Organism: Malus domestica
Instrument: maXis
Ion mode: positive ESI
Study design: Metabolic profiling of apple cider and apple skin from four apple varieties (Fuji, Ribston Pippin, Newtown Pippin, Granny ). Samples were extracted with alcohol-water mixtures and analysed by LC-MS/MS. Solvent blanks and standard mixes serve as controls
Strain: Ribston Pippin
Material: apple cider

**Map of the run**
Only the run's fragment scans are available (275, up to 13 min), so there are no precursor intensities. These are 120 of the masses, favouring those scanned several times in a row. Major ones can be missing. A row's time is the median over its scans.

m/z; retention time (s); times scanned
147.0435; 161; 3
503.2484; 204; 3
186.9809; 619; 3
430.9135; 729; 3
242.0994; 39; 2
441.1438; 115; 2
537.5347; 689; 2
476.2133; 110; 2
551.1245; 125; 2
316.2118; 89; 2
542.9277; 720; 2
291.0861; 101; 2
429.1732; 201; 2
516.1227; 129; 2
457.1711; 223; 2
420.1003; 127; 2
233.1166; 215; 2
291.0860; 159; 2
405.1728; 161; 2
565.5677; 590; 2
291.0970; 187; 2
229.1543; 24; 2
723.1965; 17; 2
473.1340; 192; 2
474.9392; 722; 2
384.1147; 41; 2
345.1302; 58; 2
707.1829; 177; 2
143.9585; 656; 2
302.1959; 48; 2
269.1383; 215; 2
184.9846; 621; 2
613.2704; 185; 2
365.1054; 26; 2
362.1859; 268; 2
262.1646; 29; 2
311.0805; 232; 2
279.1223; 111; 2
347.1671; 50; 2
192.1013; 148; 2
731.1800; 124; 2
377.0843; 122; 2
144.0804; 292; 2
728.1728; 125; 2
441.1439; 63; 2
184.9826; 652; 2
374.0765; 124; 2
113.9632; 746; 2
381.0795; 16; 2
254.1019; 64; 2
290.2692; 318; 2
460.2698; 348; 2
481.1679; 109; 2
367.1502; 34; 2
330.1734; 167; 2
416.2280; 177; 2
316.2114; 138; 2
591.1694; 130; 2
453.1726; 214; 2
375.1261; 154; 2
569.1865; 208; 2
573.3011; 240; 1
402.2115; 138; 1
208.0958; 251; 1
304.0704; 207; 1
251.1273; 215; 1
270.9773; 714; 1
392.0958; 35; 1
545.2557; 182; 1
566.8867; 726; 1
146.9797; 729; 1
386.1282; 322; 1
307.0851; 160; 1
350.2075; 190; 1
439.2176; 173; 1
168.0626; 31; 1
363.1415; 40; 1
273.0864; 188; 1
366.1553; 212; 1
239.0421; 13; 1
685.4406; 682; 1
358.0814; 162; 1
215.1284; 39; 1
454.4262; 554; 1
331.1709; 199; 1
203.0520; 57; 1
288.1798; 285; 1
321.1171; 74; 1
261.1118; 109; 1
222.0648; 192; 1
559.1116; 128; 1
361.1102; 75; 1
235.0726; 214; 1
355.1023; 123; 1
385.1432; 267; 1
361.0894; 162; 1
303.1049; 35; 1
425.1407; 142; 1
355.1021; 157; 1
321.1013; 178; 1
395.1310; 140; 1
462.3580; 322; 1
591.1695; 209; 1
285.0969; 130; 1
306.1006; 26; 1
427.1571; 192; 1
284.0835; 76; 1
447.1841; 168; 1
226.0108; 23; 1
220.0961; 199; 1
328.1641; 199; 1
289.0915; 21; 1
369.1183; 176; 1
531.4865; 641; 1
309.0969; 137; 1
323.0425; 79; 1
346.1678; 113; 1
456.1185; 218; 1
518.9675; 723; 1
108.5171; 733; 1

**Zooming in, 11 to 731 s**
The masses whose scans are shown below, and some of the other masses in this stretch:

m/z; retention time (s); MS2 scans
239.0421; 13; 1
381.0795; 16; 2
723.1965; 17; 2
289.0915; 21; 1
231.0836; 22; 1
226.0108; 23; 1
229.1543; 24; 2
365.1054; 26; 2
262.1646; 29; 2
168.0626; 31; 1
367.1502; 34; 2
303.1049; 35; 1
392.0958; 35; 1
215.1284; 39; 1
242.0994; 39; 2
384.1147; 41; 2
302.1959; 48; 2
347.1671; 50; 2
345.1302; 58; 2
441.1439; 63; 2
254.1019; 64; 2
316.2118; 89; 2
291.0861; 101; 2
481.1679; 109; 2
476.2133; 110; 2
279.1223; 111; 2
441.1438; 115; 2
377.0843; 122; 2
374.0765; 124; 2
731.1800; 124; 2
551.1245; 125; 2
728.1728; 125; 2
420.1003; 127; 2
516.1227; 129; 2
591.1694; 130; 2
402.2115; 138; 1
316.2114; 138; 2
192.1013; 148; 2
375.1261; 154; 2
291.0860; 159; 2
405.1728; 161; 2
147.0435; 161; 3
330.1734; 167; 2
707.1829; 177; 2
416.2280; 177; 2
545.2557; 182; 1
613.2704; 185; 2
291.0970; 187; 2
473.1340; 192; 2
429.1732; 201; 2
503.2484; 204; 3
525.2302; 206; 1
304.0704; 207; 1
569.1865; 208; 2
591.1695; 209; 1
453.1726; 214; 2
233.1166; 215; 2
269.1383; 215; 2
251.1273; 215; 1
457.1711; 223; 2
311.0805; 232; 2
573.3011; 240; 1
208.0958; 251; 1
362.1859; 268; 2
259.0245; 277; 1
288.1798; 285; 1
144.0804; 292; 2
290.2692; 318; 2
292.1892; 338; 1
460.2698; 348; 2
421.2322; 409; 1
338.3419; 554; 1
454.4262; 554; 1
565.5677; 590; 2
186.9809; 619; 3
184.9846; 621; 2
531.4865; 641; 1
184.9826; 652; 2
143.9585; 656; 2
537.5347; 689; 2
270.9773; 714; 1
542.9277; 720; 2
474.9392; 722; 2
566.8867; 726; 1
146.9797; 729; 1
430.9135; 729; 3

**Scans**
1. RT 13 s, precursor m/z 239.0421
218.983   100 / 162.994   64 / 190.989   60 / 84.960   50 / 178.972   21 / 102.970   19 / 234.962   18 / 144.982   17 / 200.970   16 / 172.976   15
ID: Reads as inorganic or metal-containing ion.

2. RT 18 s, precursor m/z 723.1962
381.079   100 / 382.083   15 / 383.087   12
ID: Formula only (level 4): C23H39N4O20P, [M+H]+.

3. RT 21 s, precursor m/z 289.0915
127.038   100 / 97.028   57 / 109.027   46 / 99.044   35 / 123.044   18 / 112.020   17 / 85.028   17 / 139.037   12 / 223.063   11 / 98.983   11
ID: Ion formula C12H17O8+; adduct and structure open.

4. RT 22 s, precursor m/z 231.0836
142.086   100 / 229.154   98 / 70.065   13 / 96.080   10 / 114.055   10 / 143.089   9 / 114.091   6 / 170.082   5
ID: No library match. Formula: undetermined. By mass alone: 114.055 C5H8NO2+, 96.080 C6H10N+, 70.065 C4H8N+.

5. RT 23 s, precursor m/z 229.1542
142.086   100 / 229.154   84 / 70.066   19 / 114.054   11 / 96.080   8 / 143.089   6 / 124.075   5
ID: Fragments: 142.086 C7H12NO2+, 114.054 C5H8NO2+, 96.080 C6H10N+, 70.066 C4H8N+. Tentatively Tmap, CC(C(=O)N1CCCC1C(=O)[O-])[N+](C)(C)C (C11H21N2O3, [M]+).
Chance of each structure: 0.69 Tmap, CC(C(=O)N1CCCC1C(=O)[O-])[N+](C)(C)C as [M]+; 0.03 C[N+](C)(C)CCC(=O)N1CCCC1C(=O)O as [M]+ (in silico); 0.28 other

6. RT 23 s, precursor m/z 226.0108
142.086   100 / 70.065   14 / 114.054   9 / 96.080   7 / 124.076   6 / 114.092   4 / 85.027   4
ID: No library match. Formula: undetermined. By mass alone: 114.054 C5H8NO2+, 70.065 C4H8N+.

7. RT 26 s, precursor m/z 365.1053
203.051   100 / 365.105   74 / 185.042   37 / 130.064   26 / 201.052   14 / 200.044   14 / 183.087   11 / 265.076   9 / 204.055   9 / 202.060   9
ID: Ion formula C12H22NaO11+; adduct and structure open.

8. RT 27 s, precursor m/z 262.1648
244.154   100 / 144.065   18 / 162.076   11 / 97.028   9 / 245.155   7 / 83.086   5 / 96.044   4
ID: Fragments: 244.154 C12H22NO4+, 144.065 C6H10NO3+. Ion C12H24NO5+, likely [M+H]+ of C12H23NO5; structure open. Class: Organooxygen compounds.
Chance of each structure for C12H23NO5 [M+H]+: 0.04 OC1COC(O)(CNC2CCCCC2)C(O)C1O (in silico); 0.04 3-(cyclohexylamino)-6-(hydroxymethyl)oxane-2,4,5-triol, OCC1OC(O)C(NC2CCCCC2)C(O)C1O; 0.03 OCC1OC(O)(CNC2CCCCC2)C(O)C1O (in silico); 0.03 2-(cyclohexylamino)-6-(hydroxymethyl)oxane-3,4,5-triol, OCC1OC(NC2CCCCC2)C(O)C(O)C1O; 0.03 2-(cyclohexylamino)-2-(hydroxymethyl)oxane-3,4,5-triol, OCC1(NC2CCCCC2)OCC(O)C(O)C1O; 0.83 other

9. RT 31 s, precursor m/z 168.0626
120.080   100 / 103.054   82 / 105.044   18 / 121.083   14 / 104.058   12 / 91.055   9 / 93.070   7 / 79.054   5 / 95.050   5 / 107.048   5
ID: Tentative composition C6H11NNaO3+. This ion alone may not settle the call. Much of the strong signal is not assigned to this ion.

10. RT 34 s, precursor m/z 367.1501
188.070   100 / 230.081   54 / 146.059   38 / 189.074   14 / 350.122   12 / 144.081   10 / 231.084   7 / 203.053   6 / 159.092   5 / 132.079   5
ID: Assigned ions: 350.122 C17H20NO7+, 230.081 C13H12NO3+, 188.070 C11H10NO2+, 159.092 C10H11N2+, 146.059 C9H8NO+, 144.081 C10H10N+. Ion C17H23N2O7+, likely [M+H]+ of C17H22N2O7; structure open.
Chance of each structure for C17H22N2O7 [M+H]+: 0.29 Tryptophan 2-C-mannoside, NC(Cc1c(C2OC(CO)C(O)C(O)C2O)[nH]c2ccccc12)C(=O)O; 0.09 1-beta-D-Glucopyranosyl-L-tryptophan, NC(Cc1cn(C2OC(CO)C(O)C(O)C2O)c2ccccc12)C(=O)O; 0.04 NC(Cc1c[nH]c2ccccc12)C(=O)OC1C(O)OC(CO)C(O)C1O; 0.58 other

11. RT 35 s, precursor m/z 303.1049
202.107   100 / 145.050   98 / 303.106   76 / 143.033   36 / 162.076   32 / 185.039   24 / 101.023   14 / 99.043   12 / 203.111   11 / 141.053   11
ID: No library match. Formula: undetermined. Losses from the precursor: C6H10O5 to 141.053. By mass alone: 162.076 C6H12NO4+, 101.023 C4H5O3+.

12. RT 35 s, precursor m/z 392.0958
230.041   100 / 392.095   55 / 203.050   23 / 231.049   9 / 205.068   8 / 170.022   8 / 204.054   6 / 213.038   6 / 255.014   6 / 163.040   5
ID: Ion C16H19NNaO9+, likely [M+Na]+ of C16H19NO9; structure open.
Chance of each structure for C16H19NO9 [M+Na]+: 0.16 O=C(O)CC1(OC2OC(CO)C(O)C(O)C2O)C(=O)Nc2ccccc21; 0.84 other

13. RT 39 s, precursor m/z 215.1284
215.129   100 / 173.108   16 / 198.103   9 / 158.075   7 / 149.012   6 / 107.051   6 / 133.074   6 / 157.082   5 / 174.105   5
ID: Ion formula C12H15N4+; adduct and structure open. This scan alone may not settle the call.

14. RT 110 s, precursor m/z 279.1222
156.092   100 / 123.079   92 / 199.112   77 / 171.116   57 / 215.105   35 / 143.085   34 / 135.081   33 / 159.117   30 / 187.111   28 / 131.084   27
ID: Assigned product ions: 215.105 C14H15O2+, 199.112 C14H15O+, 171.116 C13H15+, 123.079 C8H11O+. Ion C15H19O5+, likely [M+H]+ of C15H18O5; structure open.

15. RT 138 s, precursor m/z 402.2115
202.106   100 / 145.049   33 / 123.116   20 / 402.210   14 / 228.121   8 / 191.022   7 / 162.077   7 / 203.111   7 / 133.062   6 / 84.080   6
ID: Ion C19H32NO8+, likely [M+H]+ of C19H31NO8; structure open. Class: Carboxylic acids and derivatives.
Chance of each structure for C19H31NO8 [M+H]+: 0.22 CC1(C)CC(OC(=O)CCC(=O)O)CC(C)(C)N1CCOC(=O)CCC(=O)O (in silico); 0.78 other

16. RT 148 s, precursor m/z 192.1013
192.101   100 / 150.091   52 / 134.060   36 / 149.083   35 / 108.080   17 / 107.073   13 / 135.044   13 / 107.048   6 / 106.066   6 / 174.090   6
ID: Assigned product ions: 150.091 C9H12NO+, 134.060 C8H8NO+. Ion formula C11H14NO2+; adduct and structure open. Class: Pyridines and derivatives.

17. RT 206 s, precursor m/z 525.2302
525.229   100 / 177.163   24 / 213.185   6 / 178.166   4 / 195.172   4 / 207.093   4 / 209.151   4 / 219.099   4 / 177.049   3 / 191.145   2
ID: Ion C24H38NaO11+, likely [M+Na]+ of C24H38O11; structure open. Class: Fatty Acyls. This ion alone may not settle the call.

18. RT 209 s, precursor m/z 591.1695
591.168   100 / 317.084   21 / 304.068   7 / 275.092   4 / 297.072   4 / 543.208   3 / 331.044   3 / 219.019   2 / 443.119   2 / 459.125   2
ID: Ion C26H32NaO14+, likely [M+Na]+ of C26H32O14; structure open. This scan alone may not settle the call.
Chance of each structure for C26H32O14 [M+Na]+: 0.06 O=C(CCc1ccc(O)cc1)c1c(O)cc(O)cc1OC1OC(COC2OCC(O)C(O)C2O)C(O)C(O)C1O; 0.04 Phloretin xylosyl-galactoside, O=C(CCc1ccc(O)cc1)c1c(O)cc(O)cc1OC1OC(CO)C(O)C(O)C1OC1OC(CO)C(O)C1O; 0.90 other

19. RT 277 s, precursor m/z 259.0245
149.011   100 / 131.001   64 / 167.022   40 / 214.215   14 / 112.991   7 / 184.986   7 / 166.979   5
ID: Reads as metal adduct ion.

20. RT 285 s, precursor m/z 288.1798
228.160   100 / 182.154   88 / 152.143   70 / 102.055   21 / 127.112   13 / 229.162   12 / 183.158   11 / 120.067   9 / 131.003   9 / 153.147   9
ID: Fragment formulas: 228.160 C12H22NO3+, 182.154 C11H20NO+, 152.143 C10H18N+, 102.055 C4H8NO2+. Ion C14H26NO5+, likely [M+H]+ of C14H25NO5; structure open. Class: Carboxylic acids and derivatives.

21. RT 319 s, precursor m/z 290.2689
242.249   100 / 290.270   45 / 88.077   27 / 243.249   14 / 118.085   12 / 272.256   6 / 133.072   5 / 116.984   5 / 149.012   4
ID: Tentative composition C16H36NO3+.

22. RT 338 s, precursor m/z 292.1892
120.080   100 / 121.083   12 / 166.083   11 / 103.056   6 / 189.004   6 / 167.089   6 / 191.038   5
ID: Ion C17H26NO3+, likely [M+H]+ of C17H25NO3; structure open. This scan alone may not settle the call.

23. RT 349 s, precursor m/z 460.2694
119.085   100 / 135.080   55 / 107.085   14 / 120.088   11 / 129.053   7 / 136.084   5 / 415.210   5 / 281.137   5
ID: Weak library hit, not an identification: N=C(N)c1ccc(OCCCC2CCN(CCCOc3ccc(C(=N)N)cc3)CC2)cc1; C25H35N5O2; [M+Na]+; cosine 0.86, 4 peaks. Formula: undetermined. By mass alone: 135.080 C9H11O+, 119.085 C9H11+, 107.085 C8H11+.

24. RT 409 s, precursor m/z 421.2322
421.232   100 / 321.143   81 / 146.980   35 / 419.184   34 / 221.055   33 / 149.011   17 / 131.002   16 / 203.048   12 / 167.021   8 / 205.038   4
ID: Ion C18H39NaO7P+, likely [M+Na]+ of C18H39O7P; structure open. Class: Organic phosphoric acids and derivatives.
Chance of each structure for C18H39O7P [M+Na]+: 0.16 Tri(butoxyethyl)phosphate, CCCCOCCOP(=O)(OCCOCCCC)OCCOCCCC; 0.84 other

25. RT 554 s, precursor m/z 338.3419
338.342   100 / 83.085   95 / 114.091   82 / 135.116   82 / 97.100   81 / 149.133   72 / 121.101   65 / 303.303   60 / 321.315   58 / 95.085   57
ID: Ion C22H44NO+, likely [M+H]+ of C22H43NO; structure open. Class: Fatty Acyls.

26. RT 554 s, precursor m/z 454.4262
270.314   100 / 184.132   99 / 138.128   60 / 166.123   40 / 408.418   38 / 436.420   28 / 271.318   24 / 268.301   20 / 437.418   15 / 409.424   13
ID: Tentatively 10-(octadecylamino)-10-oxodecanoic acid, CCCCCCCCCCCCCCCCCCNC(=O)CCCCCCCCC(=O)O or a related isomer (C28H55NO3, [M+H]+). Class: Fatty Acyls.

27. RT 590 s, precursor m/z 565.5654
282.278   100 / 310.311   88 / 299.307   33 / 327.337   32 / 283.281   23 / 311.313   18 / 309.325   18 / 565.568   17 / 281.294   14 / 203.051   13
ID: [M+H]+ of C36H72N2O2; probably N-[2-(hexadecanoylamino)ethyl]octadecanamide, CCCCCCCCCCCCCCCCCC(=O)NCCNC(=O)CCCCCCCCCCCCCCC or a near isomer.

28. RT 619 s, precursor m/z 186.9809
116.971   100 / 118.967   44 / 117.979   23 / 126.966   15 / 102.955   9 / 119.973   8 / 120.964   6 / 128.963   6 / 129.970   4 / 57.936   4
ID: Reads as inorganic or metal-containing ion.

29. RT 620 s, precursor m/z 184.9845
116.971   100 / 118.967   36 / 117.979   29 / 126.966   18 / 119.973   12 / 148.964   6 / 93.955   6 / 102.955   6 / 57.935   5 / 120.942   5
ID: Reads as inorganic or metal-containing ion.

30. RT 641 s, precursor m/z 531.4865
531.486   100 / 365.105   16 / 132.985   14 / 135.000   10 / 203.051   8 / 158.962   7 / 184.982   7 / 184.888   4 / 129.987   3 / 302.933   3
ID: Ion formula C32H64N2NaO2+; adduct and structure open. This ion alone may not settle the call.

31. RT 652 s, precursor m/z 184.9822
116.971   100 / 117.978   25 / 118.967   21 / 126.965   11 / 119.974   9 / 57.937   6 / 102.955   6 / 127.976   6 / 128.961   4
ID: Reads as inorganic or metal-containing ion.

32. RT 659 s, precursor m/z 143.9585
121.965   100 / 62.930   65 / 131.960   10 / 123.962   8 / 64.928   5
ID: Reads as inorganic or metal-containing ion.

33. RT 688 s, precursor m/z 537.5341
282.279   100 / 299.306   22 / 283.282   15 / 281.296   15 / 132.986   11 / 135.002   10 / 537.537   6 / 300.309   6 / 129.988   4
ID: Tentatively N-[2-(hexadecanoylamino)ethyl]hexadecanamide, CCCCCCCCCCCCCCCC(=O)NCCNC(=O)CCCCCCCCCCCCCCC or a related isomer (C34H68N2O2, [M+H]+). Class: Fatty Acyls. This scan alone may not settle the call.

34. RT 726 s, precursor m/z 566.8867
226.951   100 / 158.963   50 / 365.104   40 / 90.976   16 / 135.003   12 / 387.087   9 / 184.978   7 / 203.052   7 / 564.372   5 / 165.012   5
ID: Reads as salt cluster ion. This scan alone may not settle the call.

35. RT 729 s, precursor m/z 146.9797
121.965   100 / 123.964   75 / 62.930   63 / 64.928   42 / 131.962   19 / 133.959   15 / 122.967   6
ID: Reads as inorganic or metal-containing ion.

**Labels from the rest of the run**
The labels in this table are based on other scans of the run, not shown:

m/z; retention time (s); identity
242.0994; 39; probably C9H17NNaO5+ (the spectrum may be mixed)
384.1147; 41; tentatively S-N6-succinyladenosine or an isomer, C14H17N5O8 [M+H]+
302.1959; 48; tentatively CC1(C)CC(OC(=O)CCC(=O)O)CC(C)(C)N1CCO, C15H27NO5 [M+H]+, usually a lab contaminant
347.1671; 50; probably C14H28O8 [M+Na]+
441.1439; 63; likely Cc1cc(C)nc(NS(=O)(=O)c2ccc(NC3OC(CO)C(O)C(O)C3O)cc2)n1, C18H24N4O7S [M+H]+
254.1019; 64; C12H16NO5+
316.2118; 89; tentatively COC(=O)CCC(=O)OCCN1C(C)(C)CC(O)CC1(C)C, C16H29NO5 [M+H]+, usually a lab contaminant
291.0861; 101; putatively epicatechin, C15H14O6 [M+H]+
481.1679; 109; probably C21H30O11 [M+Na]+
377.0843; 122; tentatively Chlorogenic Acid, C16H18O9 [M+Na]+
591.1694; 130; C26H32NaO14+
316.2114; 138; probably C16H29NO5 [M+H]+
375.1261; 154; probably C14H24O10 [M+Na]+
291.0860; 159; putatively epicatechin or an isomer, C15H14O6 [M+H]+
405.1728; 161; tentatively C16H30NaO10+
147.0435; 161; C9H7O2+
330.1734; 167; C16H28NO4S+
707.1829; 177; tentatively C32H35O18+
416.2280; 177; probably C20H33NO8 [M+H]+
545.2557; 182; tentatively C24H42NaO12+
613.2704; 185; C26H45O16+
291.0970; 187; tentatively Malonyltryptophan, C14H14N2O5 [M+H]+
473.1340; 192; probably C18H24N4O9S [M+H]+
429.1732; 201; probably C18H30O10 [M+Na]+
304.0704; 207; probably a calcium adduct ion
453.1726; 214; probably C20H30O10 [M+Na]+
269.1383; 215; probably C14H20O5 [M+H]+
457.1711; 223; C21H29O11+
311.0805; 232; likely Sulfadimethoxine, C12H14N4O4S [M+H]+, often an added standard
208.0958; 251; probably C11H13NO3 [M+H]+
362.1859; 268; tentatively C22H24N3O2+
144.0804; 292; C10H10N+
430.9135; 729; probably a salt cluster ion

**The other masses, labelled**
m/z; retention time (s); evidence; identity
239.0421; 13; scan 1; probably an inorganic or metal-containing ion
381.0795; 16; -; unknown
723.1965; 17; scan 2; probably C23H39N4O20P [M+H]+
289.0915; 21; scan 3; C12H17O8+
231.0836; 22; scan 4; unknown
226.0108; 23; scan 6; unknown
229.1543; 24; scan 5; tentatively Tmap, C11H21N2O3 [M]+
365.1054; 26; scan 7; C12H22NaO11+
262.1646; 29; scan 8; probably C12H23NO5 [M+H]+
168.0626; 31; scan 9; tentatively C6H11NNaO3+ (the spectrum may be mixed)
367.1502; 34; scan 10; probably C17H22N2O7 [M+H]+
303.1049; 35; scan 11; unknown
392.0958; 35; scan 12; probably C16H19NO9 [M+Na]+
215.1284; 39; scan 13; probably C12H15N4+
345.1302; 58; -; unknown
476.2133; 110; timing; probably [M+NH4]+ of the molecule that gives 481.1679 (C21H30O11)
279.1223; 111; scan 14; probably C15H18O5 [M+H]+
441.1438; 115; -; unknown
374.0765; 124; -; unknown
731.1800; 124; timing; probably [2M+Na]+ of the molecule that gives 377.0843 (tentatively Chlorogenic Acid)
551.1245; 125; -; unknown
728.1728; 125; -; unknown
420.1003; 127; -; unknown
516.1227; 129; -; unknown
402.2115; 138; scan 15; probably C19H31NO8 [M+H]+
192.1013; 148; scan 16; C11H14NO2+
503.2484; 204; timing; probably [M+H]+ of the molecule that gives 525.2302 (C24H38O11)
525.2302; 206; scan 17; probably C24H38O11 [M+Na]+
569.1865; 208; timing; probably [M+H]+ of the molecule that gives 591.1695 (C26H32O14)
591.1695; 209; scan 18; probably C26H32O14 [M+Na]+
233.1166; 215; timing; probably [M+H-2H2O]+ of the molecule that gives 269.1383 (C14H20O5)
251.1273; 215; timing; probably [M+H-H2O]+ of the molecule that gives 269.1383 (C14H20O5)
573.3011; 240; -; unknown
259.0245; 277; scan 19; probably a metal adduct ion
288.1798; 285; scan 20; probably C14H25NO5 [M+H]+
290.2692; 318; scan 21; tentatively C16H36NO3+
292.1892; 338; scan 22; probably C17H25NO3 [M+H]+
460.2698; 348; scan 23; unknown
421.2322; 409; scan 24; probably C18H39O7P [M+Na]+
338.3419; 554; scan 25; probably C22H43NO [M+H]+
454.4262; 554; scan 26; tentatively 10-(octadecylamino)-10-oxodecanoic acid or an isomer, C28H55NO3 [M+H]+, usually a lab contaminant
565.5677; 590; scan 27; likely N-[2-(hexadecanoylamino)ethyl]octadecanamide or an isomer, C36H72N2O2 [M+H]+, usually a lab contaminant
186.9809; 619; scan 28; probably an inorganic or metal-containing ion
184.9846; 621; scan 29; probably an inorganic or metal-containing ion
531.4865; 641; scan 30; probably C32H64N2NaO2+
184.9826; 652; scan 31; probably an inorganic or metal-containing ion
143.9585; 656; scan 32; probably an inorganic or metal-containing ion
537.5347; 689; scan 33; tentatively N-[2-(hexadecanoylamino)ethyl]hexadecanamide or an isomer, C34H68N2O2 [M+H]+, usually a lab contaminant
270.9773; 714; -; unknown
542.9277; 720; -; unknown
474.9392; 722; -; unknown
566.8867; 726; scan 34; probably a salt cluster ion
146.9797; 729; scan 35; probably an inorganic or metal-containing ion

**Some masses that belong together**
- At 109 s, 2 masses probably come from one molecule, C21H30O11: 481.1679 [M+Na]+ and 476.2133 [M+NH4]+.
- At 122 s, 2 masses probably come from one molecule, tentatively Chlorogenic Acid (C16H18O9): 377.0843 [M+Na]+ and 731.1800 [2M+Na]+.
- At 206 s, 2 masses probably come from one molecule, C24H38O11: 525.2302 [M+Na]+ and 503.2484 [M+H]+.
- At 209 s, 2 masses probably come from one molecule, C26H32O14: 591.1695 [M+Na]+ and 569.1865 [M+H]+.
- At 215 s, 3 masses probably come from one molecule, C14H20O5: 269.1383 [M+H]+, 251.1273 [M+H-H2O]+ and 233.1166 [M+H-2H2O]+.